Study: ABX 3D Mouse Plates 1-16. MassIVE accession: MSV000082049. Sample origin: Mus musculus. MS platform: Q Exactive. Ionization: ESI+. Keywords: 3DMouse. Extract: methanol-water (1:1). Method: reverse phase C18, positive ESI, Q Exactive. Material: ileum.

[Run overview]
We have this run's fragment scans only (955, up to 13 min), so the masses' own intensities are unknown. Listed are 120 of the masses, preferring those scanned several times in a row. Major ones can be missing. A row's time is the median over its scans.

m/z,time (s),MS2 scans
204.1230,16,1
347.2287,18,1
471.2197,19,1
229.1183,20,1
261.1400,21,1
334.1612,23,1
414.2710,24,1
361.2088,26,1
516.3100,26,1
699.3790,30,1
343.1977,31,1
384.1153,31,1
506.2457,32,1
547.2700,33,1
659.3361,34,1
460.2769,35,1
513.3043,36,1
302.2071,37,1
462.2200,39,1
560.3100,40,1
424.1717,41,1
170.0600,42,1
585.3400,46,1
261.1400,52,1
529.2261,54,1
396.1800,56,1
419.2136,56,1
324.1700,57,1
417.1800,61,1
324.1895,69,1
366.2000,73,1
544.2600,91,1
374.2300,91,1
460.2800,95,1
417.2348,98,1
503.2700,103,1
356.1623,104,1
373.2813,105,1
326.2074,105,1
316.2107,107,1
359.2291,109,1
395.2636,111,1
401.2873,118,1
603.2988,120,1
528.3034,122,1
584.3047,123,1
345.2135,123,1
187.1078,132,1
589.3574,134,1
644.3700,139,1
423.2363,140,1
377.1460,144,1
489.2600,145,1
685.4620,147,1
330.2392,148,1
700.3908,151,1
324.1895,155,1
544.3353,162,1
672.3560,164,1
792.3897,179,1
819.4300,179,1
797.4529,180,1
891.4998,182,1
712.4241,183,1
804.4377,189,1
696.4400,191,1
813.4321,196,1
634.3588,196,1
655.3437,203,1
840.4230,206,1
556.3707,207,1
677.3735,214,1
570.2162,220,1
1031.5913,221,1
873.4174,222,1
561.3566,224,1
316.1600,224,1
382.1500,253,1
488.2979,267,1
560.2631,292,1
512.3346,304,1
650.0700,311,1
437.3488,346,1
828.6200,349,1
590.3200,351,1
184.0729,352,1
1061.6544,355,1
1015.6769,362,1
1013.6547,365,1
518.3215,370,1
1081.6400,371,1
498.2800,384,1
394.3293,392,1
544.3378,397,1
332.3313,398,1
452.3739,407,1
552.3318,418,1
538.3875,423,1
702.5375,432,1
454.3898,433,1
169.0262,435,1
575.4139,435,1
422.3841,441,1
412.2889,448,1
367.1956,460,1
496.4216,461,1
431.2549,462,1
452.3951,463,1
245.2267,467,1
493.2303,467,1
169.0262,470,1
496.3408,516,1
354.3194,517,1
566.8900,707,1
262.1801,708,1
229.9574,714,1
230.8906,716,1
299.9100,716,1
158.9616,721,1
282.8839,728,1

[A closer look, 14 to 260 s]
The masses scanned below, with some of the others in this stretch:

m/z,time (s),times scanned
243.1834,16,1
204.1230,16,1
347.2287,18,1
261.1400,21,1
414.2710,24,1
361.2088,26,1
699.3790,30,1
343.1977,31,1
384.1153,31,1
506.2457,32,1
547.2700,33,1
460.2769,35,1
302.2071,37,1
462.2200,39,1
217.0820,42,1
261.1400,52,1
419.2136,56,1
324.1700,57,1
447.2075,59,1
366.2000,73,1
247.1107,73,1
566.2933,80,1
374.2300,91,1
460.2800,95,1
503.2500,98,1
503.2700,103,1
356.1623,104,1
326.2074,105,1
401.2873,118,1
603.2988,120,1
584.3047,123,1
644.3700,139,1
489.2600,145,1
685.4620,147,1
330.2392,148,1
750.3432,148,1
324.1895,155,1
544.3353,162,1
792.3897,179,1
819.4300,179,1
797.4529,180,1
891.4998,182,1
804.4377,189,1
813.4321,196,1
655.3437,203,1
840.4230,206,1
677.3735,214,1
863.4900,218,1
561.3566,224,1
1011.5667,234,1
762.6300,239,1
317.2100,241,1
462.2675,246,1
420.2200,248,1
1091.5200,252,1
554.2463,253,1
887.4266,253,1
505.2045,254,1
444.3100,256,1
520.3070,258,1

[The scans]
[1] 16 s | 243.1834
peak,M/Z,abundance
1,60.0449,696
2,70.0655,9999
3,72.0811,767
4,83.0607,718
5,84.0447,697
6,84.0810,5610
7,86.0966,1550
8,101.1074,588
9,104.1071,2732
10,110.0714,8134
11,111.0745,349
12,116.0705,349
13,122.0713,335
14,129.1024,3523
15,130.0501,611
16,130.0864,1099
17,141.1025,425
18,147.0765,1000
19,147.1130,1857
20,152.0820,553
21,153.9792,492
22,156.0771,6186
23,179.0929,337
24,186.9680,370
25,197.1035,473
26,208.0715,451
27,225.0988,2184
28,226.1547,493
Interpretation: Low-mass fragments fit 156.0771 C6H10N3O2+, 147.1130 C6H15N2O2+, 130.0864 C6H12NO2+, 110.0714 C5H8N3+, 104.1071 C5H14NO+, 101.1074 C5H13N2+, 86.0966 C5H12N+, 84.0810 C5H10N+, 84.0447 C4H6NO+, 83.0607 C4H7N2+, 72.0811 C4H10N+, 70.0655 C4H8N+, 60.0449 C2H6NO+. Commonly read as 110.0714 (histidine immonium), 104.1071 (choline), 86.0966 (leucine or isoleucine immonium), though other structures fit.

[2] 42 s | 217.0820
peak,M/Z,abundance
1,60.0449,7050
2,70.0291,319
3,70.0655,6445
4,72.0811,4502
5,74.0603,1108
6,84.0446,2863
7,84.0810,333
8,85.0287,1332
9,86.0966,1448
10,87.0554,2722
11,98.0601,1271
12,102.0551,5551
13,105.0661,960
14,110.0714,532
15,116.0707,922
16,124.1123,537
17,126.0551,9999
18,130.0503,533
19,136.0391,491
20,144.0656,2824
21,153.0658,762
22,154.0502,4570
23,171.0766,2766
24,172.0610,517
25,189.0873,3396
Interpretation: Ion formula C8H13N2O5+; adduct and structure open. (p = 0.94).
Peak formulas, by exact mass:
60.0449 C2H6NO+
70.0655 C4H8N+
72.0811 C4H10N+
74.0603 C3H8NO+
84.0446 C4H6NO+
85.0287 C4H5O2+
86.0966 C5H12N+
87.0554 C3H7N2O+
98.0601 C5H8NO+
102.0551 C4H8NO2+
105.0661 C3H9N2O2+
116.0707 C5H10NO2+
126.0551 C6H8NO2+ (C2H5NO3 lost)
130.0503 C5H8NO3+ (C3H5NO2 lost)
136.0391 C7H6NO2+
144.0656 C6H10NO3+ (C2H3NO2 lost)
153.0658 C7H9N2O2+ (CH2O2 + H2O lost)
154.0502 C7H8NO3+ (CH5NO2 lost)
171.0766 C7H11N2O3+ (CH2O2 lost)
172.0610 C7H10NO4+ (CH3NO lost)
189.0873 C7H13N2O4+ (CO lost)

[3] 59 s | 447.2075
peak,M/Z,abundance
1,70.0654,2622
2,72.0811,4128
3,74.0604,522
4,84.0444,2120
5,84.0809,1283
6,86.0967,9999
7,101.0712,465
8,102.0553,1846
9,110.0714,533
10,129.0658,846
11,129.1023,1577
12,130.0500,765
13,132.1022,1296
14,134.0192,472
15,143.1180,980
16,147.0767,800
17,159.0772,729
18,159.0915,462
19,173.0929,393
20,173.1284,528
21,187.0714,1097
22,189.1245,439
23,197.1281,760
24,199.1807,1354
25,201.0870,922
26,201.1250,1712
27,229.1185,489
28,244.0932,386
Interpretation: Ion C18H31N4O9+, likely [M+H]+ of C18H30N4O9; structure open. (p = 0.93). Class: Polypeptides.
Peak formulas, by exact mass:
70.0654 C4H8N+
72.0811 C4H10N+
74.0604 C3H8NO+
84.0444 C4H6NO+
84.0809 C5H10N+
86.0967 C5H12N+
101.0712 C4H9N2O+
102.0553 C4H8NO2+
110.0714 C5H8N3+
129.0658 C5H9N2O2+
130.0500 C5H8NO3+
132.1022 C6H14NO2+
143.1180 C7H15N2O+
147.0767 C5H11N2O3+
159.0772 C6H11N2O3+
159.0915 C10H11N2+
173.1284 C8H17N2O2+
187.0714 C7H11N2O4+
189.1245 C8H17N2O3+
197.1281 C10H17N2O2+
199.1807 C11H23N2O+
201.0870 C8H13N2O4+
229.1185 C10H17N2O4+

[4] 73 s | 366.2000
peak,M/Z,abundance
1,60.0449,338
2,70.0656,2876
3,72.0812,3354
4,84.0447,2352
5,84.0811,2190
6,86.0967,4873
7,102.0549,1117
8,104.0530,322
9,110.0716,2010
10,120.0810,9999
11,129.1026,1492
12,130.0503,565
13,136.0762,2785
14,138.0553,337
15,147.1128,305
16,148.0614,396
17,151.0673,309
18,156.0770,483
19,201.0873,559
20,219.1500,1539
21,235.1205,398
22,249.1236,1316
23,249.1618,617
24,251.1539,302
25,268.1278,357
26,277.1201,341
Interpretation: Ion formula C16H29N3NaO5+; adduct and structure open. Another ion of the same compound would help confirm this. (p = 0.90).
Peak formulas, by exact mass:
70.0656 C4H8N+
72.0812 C4H10N+
84.0447 C4H6NO+
84.0811 C5H10N+
86.0967 C5H12N+
102.0549 C4H8NO2+
110.0716 C5H8N3+
120.0810 C8H10N+
130.0503 C5H8NO3+
136.0762 C8H10NO+
156.0770 C6H10N3O2+
201.0873 C8H13N2O4+
219.1500 C13H19N2O+
249.1236 C13H17N2O3+

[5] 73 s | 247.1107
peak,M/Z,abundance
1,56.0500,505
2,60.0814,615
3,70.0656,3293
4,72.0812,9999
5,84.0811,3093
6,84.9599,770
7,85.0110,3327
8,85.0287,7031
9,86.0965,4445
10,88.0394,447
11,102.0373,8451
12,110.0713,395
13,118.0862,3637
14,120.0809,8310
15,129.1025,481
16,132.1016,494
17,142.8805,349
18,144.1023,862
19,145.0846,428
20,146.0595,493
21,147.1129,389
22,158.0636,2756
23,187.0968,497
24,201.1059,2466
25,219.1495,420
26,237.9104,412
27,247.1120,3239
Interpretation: Ion C10H19N2O3S+, likely [M+H]+ of C10H18N2O3S; structure open. (p = 0.95). Class: Carboxylic acids and derivatives.
Peak formulas, by exact mass:
56.0500 C3H6N+
60.0814 C3H10N+
70.0656 C4H8N+
72.0812 C4H10N+
84.0811 C5H10N+
85.0110 C4H5S+
85.0287 C4H5O2+
86.0965 C5H12N+
88.0394 C3H6NO2+
102.0373 C4H8NS+
118.0862 C5H12NO2+
120.0809 C8H10N+
132.1016 C6H14NO2+
144.1023 C7H14NO2+
146.0595 C9H8NO+
158.0636 C7H12NOS+ (C3H7NO2 lost)
201.1059 C9H17N2OS+ (CH2O2 lost)
247.1120 precursor

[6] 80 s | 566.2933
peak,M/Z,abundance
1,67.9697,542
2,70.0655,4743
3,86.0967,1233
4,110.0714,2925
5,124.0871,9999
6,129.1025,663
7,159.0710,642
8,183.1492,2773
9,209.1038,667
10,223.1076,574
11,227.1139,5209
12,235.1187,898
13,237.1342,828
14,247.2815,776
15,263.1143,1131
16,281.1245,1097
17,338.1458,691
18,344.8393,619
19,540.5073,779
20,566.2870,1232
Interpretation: Ion C25H40N7O8+, likely [M+H]+ of C25H39N7O8; structure open. (p = 0.97).
Peak formulas, by exact mass:
70.0655 C4H8N+
86.0967 C5H12N+
110.0714 C5H8N3+
124.0871 C6H10N3+
183.1492 C10H19N2O+
209.1038 C9H13N4O2+
223.1076 C11H15N2O3+
263.1143 C12H15N4O3+
338.1458 C14H20N5O5+

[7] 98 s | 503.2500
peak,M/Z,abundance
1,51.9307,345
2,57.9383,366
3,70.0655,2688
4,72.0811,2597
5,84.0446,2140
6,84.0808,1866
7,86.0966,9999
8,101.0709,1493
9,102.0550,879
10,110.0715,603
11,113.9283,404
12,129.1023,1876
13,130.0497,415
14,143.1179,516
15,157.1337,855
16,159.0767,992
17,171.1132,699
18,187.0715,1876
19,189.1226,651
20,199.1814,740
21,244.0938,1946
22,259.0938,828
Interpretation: Tentative formulas, best first: C25H35N4O7+, score 0.10. Low-mass fragments fit 171.1132 C8H15N2O2+, 159.0767 C6H11N2O3+, 157.1337 C8H17N2O+, 110.0715 C5H8N3+, 102.0550 C4H8NO2+, 101.0709 C4H9N2O+, 86.0966 C5H12N+, 84.0808 C5H10N+, 84.0446 C4H6NO+, 72.0811 C4H10N+, 70.0655 C4H8N+. Commonly read as 86.0966 (leucine or isoleucine immonium), 84.0808 (lysine or pipecolate immonium), 84.0446 (glutamate or glutamine fragment), though other structures fit.

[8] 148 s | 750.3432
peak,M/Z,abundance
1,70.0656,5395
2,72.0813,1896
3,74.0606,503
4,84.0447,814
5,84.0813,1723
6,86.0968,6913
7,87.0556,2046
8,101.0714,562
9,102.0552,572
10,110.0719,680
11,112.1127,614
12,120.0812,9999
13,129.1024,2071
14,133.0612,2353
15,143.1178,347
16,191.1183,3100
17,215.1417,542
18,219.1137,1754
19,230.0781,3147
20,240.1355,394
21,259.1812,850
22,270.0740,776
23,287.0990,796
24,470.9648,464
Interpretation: Low-mass fragments fit 120.0812 C8H10N+, 112.1127 C7H14N+, 102.0552 C4H8NO2+, 101.0714 C4H9N2O+, 87.0556 C3H7N2O+, 86.0968 C5H12N+, 84.0813 C5H10N+, 84.0447 C4H6NO+, 74.0606 C3H8NO+, 72.0813 C4H10N+, 70.0656 C4H8N+. Commonly read as 120.0812 (phenylalanine immonium), 86.0968 (leucine or isoleucine immonium), 84.0813 (lysine or pipecolate immonium), though other structures fit.

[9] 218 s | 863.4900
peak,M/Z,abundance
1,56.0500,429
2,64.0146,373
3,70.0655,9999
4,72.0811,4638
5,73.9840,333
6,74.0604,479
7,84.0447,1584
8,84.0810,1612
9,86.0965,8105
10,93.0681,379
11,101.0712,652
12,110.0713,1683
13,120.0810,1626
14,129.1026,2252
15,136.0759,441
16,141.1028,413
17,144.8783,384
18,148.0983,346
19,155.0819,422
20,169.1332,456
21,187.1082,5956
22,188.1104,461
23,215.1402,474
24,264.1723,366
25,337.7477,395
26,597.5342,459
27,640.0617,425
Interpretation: Low-mass fragments fit 120.0810 C8H10N+, 110.0713 C5H8N3+, 101.0712 C4H9N2O+, 86.0965 C5H12N+, 84.0810 C5H10N+, 84.0447 C4H6NO+, 72.0811 C4H10N+, 70.0655 C4H8N+. Commonly read as 120.0810 (phenylalanine immonium), 110.0713 (histidine immonium), 86.0965 (leucine or isoleucine immonium), though other structures fit.

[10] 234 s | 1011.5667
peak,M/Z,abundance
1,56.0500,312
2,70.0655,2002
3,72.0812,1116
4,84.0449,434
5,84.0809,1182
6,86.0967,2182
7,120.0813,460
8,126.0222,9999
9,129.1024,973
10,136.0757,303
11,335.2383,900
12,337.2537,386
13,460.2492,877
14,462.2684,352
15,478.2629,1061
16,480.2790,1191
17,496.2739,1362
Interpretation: Low-mass fragments fit 86.0967 C5H12N+, 84.0809 C5H10N+, 72.0812 C4H10N+, 70.0655 C4H8N+. Commonly read as 86.0967 (leucine or isoleucine immonium), 70.0655 (proline immonium), though other structures fit.

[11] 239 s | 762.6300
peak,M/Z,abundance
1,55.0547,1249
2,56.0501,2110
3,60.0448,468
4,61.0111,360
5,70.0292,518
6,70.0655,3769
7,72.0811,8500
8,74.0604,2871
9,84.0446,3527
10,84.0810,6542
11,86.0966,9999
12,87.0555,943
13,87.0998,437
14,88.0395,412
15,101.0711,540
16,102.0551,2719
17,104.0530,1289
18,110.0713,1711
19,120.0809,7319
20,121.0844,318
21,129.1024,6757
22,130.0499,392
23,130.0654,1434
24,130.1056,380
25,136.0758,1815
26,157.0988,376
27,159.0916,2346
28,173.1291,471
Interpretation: Low-mass fragments fit 159.0916 C10H11N2+, 136.0758 C8H10NO+, 130.0654 C9H8N+, 120.0809 C8H10N+, 110.0713 C5H8N3+, 102.0551 C4H8NO2+, 101.0711 C4H9N2O+, 87.0555 C3H7N2O+, 86.0966 C5H12N+, 84.0810 C5H10N+, 84.0446 C4H6NO+, 74.0604 C3H8NO+, 72.0811 C4H10N+, 70.0655 C4H8N+, 70.0292 C3H4NO+, 56.0501 C3H6N+, 55.0547 C4H7+. Commonly read as 159.0916 (tryptophan immonium), 136.0758 (tyrosine immonium), 120.0809 (phenylalanine immonium), though other structures fit.

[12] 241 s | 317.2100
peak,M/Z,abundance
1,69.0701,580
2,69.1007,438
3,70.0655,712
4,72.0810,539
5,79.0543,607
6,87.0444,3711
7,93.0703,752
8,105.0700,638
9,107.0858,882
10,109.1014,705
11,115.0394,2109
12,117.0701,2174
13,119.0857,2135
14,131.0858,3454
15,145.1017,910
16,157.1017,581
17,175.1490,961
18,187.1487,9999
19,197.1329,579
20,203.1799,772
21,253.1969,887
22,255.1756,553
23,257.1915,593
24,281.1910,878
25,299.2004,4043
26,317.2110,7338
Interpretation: Tentative composition C20H29O3+. (p = 0.79).
Peak formulas, by exact mass:
69.0701 C5H9+
79.0543 C6H7+
87.0444 C4H7O2+
93.0703 C7H9+
105.0700 C8H9+
107.0858 C8H11+
109.1014 C8H13+
115.0394 C5H7O3+
117.0701 C9H9+
119.0857 C9H11+
131.0858 C10H11+
145.1017 C11H13+
157.1017 C12H13+
175.1490 C13H19+
187.1487 C14H19+
197.1329 C15H17+
203.1799 C15H23+
255.1756 C18H23O+ (C2H6O2 lost)
257.1915 C18H25O+ (C2H4O2 lost)
281.1910 C20H25O+ (2 H2O lost)
299.2004 C20H27O2+ (H2O lost)
317.2110 precursor

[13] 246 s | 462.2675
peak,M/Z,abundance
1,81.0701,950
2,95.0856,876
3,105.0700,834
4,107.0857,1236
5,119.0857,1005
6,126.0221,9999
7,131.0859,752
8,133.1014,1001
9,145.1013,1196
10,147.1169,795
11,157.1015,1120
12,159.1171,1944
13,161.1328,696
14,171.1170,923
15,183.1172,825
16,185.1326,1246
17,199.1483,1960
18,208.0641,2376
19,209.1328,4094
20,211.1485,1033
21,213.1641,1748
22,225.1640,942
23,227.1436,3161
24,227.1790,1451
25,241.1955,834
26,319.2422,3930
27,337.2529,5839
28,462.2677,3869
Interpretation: Tentative composition C26H40NO4S+. (p = 0.64).
Peak formulas, by exact mass:
81.0701 C6H9+
95.0856 C7H11+
105.0700 C8H9+
107.0857 C8H11+
119.0857 C9H11+
126.0221 C2H8NO3S+
131.0859 C10H11+
133.1014 C10H13+
145.1013 C11H13+
147.1169 C11H15+
157.1015 C12H13+
159.1171 C12H15+
161.1328 C12H17+
171.1170 C13H15+
183.1172 C14H15+
185.1326 C14H17+
199.1483 C15H19+
208.0641 C7H14NO4S+
209.1328 C16H17+
211.1485 C16H19+
213.1641 C16H21+
225.1640 C17H21+
227.1436 C16H19O+
227.1790 C17H23+
241.1955 C18H25+
319.2422 C24H31+
337.2529 C24H33O+
462.2677 precursor

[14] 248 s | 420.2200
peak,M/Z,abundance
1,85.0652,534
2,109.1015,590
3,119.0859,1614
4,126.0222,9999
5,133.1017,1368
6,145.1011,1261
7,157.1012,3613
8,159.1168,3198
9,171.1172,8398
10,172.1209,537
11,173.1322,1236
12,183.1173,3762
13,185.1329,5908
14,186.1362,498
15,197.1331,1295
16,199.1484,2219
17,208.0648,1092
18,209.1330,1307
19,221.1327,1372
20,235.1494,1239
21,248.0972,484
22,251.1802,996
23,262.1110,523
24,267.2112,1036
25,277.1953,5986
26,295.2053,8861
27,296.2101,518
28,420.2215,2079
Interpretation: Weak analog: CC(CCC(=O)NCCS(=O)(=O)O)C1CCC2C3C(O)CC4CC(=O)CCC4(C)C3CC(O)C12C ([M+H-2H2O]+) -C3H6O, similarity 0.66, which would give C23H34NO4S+. Tentative formulas, best first: C23H34NO4S+, score 0.77; C26H31ClN3+, score 0.15. The first would be C23H33NO4S as [M+H]+. If C23H34NO4S+: fragment formulas: 295.2053 C21H27O+, 277.1953 C21H25+, 267.2112 C20H27+, 262.1110 C11H20NO4S+, 251.1802 C19H23+, 235.1494 C18H19+, 221.1327 C17H17+, 209.1330 C16H17+, 208.0648 C7H14NO4S+, 199.1484 C15H19+, 197.1331 C15H17+, 185.1329 C14H17+, 183.1173 C14H15+, 173.1322 C13H17+, 171.1172 C13H15+, 159.1168 C12H15+, 157.1012 C12H13+, 145.1011 C11H13+, 133.1017 C10H13+, 126.0222 C2H8NO3S+, 119.0859 C9H11+, 109.1015 C8H13+, 85.0652 C5H9O+.

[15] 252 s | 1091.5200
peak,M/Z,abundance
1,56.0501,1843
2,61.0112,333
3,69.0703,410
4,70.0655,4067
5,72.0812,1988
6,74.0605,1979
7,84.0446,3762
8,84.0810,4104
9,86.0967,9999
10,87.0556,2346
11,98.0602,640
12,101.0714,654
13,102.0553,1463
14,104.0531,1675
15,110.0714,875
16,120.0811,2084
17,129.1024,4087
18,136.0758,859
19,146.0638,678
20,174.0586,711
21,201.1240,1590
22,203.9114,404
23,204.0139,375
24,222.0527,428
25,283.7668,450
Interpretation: Low-mass fragments fit 136.0758 C8H10NO+, 120.0811 C8H10N+, 110.0714 C5H8N3+, 102.0553 C4H8NO2+, 101.0714 C4H9N2O+, 98.0602 C5H8NO+, 87.0556 C3H7N2O+, 86.0967 C5H12N+, 84.0810 C5H10N+, 84.0446 C4H6NO+, 74.0605 C3H8NO+, 72.0812 C4H10N+, 70.0655 C4H8N+, 56.0501 C3H6N+. Commonly read as 120.0811 (phenylalanine immonium), 86.0967 (leucine or isoleucine immonium), 84.0810 (lysine or pipecolate immonium), though other structures fit.

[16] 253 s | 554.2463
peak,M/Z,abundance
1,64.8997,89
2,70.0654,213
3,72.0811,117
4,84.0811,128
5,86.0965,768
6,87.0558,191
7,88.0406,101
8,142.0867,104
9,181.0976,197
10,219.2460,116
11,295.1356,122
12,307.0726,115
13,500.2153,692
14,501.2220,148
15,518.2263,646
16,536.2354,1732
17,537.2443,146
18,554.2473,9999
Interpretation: Tentative formulas, best first: C27H37N3NaO8+, score 0.12. Mass differences fit H2O to 536.2354, 2 H2O to 518.2263, 3 H2O to 500.2153. Low-mass fragments fit 142.0867 C7H12NO2+, 87.0558 C3H7N2O+, 86.0965 C5H12N+, 84.0811 C5H10N+, 72.0811 C4H10N+, 70.0654 C4H8N+. Commonly read as 86.0965 (leucine or isoleucine immonium), though other structures fit.

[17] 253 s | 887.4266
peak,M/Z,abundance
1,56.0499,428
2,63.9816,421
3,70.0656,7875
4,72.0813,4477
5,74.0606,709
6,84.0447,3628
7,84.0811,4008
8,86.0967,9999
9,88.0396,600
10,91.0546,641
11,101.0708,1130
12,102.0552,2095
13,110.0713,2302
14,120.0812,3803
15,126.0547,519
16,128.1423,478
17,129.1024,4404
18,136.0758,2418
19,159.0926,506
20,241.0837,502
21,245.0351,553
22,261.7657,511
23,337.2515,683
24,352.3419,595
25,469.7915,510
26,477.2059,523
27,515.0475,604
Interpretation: Low-mass fragments fit 136.0758 C8H10NO+, 120.0812 C8H10N+, 110.0713 C5H8N3+, 102.0552 C4H8NO2+, 101.0708 C4H9N2O+, 91.0546 C7H7+, 88.0396 C3H6NO2+, 86.0967 C5H12N+, 84.0811 C5H10N+, 84.0447 C4H6NO+, 74.0606 C3H8NO+, 72.0813 C4H10N+, 70.0656 C4H8N+. Commonly read as 136.0758 (tyrosine immonium), 120.0812 (phenylalanine immonium), 110.0713 (histidine immonium), though other structures fit.

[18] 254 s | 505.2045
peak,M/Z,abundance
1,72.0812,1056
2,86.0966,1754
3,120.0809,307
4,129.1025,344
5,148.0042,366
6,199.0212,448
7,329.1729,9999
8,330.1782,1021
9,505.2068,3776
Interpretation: Mass differences fit C6H8O6 to 329.1729. Low-mass fragments fit 86.0966 C5H12N+, 72.0812 C4H10N+. Commonly read as 86.0966 (leucine or isoleucine immonium), though other structures fit.

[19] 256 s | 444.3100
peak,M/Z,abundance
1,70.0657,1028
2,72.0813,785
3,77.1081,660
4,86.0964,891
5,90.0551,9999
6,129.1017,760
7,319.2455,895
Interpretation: Tentative composition C27H42NO4+. A better scan would help confirm this. (p = 0.84).
Peak formulas, by exact mass:
70.0657 C4H8N+
72.0813 C4H10N+
86.0964 C5H12N+
90.0551 C3H8NO2+
Candidates for C27H45NO6 [M+H-2H2O]+, with the chance of each:
Ala-aMCA, CC(NC(=O)CCC(C)C1CCC2C3C(O)C(O)C4CC(O)CCC4(C)C3CCC12C)C(=O)O (in silico) (16%)
other (84%)

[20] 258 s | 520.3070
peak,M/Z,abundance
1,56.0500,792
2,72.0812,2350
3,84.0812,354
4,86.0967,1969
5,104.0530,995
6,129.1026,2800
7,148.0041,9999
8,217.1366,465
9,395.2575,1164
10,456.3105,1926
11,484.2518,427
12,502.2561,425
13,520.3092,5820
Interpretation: Ion C27H47NNaO5S+, likely [M+Na]+ of C27H47NO5S; structure open. (p = 0.78).
Peak formulas, by exact mass:
56.0500 C3H6N+
72.0812 C4H10N+
86.0967 C5H12N+
104.0530 C4H10NS+
520.3092 precursor
Candidates for C27H47NO5S [M+Na]+, with the chance of each:
CC1CCC2(C)C(C1)CC(O)C1C2CCC2(C)C(C(C)CCC(=O)NCCS(=O)(=O)O)CCC12 (8%)
CC(CCC(=O)NCCS(=O)(=O)O)C1CCC2C1(C)CCC1C3(C)CCCCC3CC(O)C12C (7%)
COC1CCC2(C)C(CCC3C2CCC2(C)C(C(C)CCC(=O)NCCS(=O)(=O)O)CCC32)C1 (in silico) (7%)
CC(CCCC(=O)NCCS(=O)(=O)O)C1CCC2C3CCC4CC(O)CCC4(C)C3CCC12C (in silico) (4%)
CC(CC(C)C1CCC2C3CCC4CC(O)CCC4(C)C3CCC12C)C(=O)NCCS(=O)(=O)O (4%)
other (70%)

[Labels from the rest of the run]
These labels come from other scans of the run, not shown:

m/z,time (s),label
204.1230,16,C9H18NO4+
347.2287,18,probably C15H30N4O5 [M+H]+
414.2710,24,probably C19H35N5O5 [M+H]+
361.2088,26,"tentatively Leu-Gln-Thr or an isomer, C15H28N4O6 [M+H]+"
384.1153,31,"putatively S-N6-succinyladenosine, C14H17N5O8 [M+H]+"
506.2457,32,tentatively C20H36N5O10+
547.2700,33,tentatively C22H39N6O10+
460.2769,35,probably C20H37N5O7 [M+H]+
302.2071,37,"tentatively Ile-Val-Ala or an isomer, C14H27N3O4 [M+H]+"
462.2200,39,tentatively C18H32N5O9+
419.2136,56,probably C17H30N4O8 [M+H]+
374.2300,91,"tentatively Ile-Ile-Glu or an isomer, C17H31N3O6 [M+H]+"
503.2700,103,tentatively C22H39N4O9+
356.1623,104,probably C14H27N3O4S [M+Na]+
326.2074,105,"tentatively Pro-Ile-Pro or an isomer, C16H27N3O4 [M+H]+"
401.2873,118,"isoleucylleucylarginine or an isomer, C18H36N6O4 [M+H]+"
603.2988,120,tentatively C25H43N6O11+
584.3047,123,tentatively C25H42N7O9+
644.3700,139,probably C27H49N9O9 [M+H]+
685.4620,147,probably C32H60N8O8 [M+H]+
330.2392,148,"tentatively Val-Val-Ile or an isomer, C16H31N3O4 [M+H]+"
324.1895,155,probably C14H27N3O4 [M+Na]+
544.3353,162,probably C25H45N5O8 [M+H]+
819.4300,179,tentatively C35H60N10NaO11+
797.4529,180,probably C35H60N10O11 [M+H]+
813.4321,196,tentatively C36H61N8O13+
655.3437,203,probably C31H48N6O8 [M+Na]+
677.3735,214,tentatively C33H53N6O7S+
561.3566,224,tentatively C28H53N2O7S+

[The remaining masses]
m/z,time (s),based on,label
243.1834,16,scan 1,not assigned
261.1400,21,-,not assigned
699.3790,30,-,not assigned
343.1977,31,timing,probably [M+H-H2O]+ of the molecule that gives 361.2088 (tentatively Leu-Gln-Thr or an isomer)
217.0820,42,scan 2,C8H13N2O5+
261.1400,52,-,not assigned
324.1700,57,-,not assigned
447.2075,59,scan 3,probably C18H30N4O9 [M+H]+
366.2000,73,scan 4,probably C16H29N3NaO5+
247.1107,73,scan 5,probably C10H18N2O3S [M+H]+
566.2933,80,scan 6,probably C25H39N7O8 [M+H]+
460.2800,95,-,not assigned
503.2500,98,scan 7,not assigned
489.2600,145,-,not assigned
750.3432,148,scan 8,not assigned
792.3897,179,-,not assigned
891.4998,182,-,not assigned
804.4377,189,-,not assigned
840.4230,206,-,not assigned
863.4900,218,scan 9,not assigned
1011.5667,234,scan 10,not assigned
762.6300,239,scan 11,not assigned
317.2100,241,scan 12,tentatively C20H29O3+
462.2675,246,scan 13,tentatively C26H40NO4S+
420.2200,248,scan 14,not assigned
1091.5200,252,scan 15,not assigned
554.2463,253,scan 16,not assigned
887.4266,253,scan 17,not assigned
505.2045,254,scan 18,not assigned
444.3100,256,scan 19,tentatively C27H42NO4+
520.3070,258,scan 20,probably C27H47NO5S [M+Na]+

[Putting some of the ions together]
- At 26 s, 2 masses probably come from one molecule, tentatively Leu-Gln-Thr or an isomer (C15H28N4O6): 361.2088 [M+H]+ and 343.1977 [M+H-H2O]+.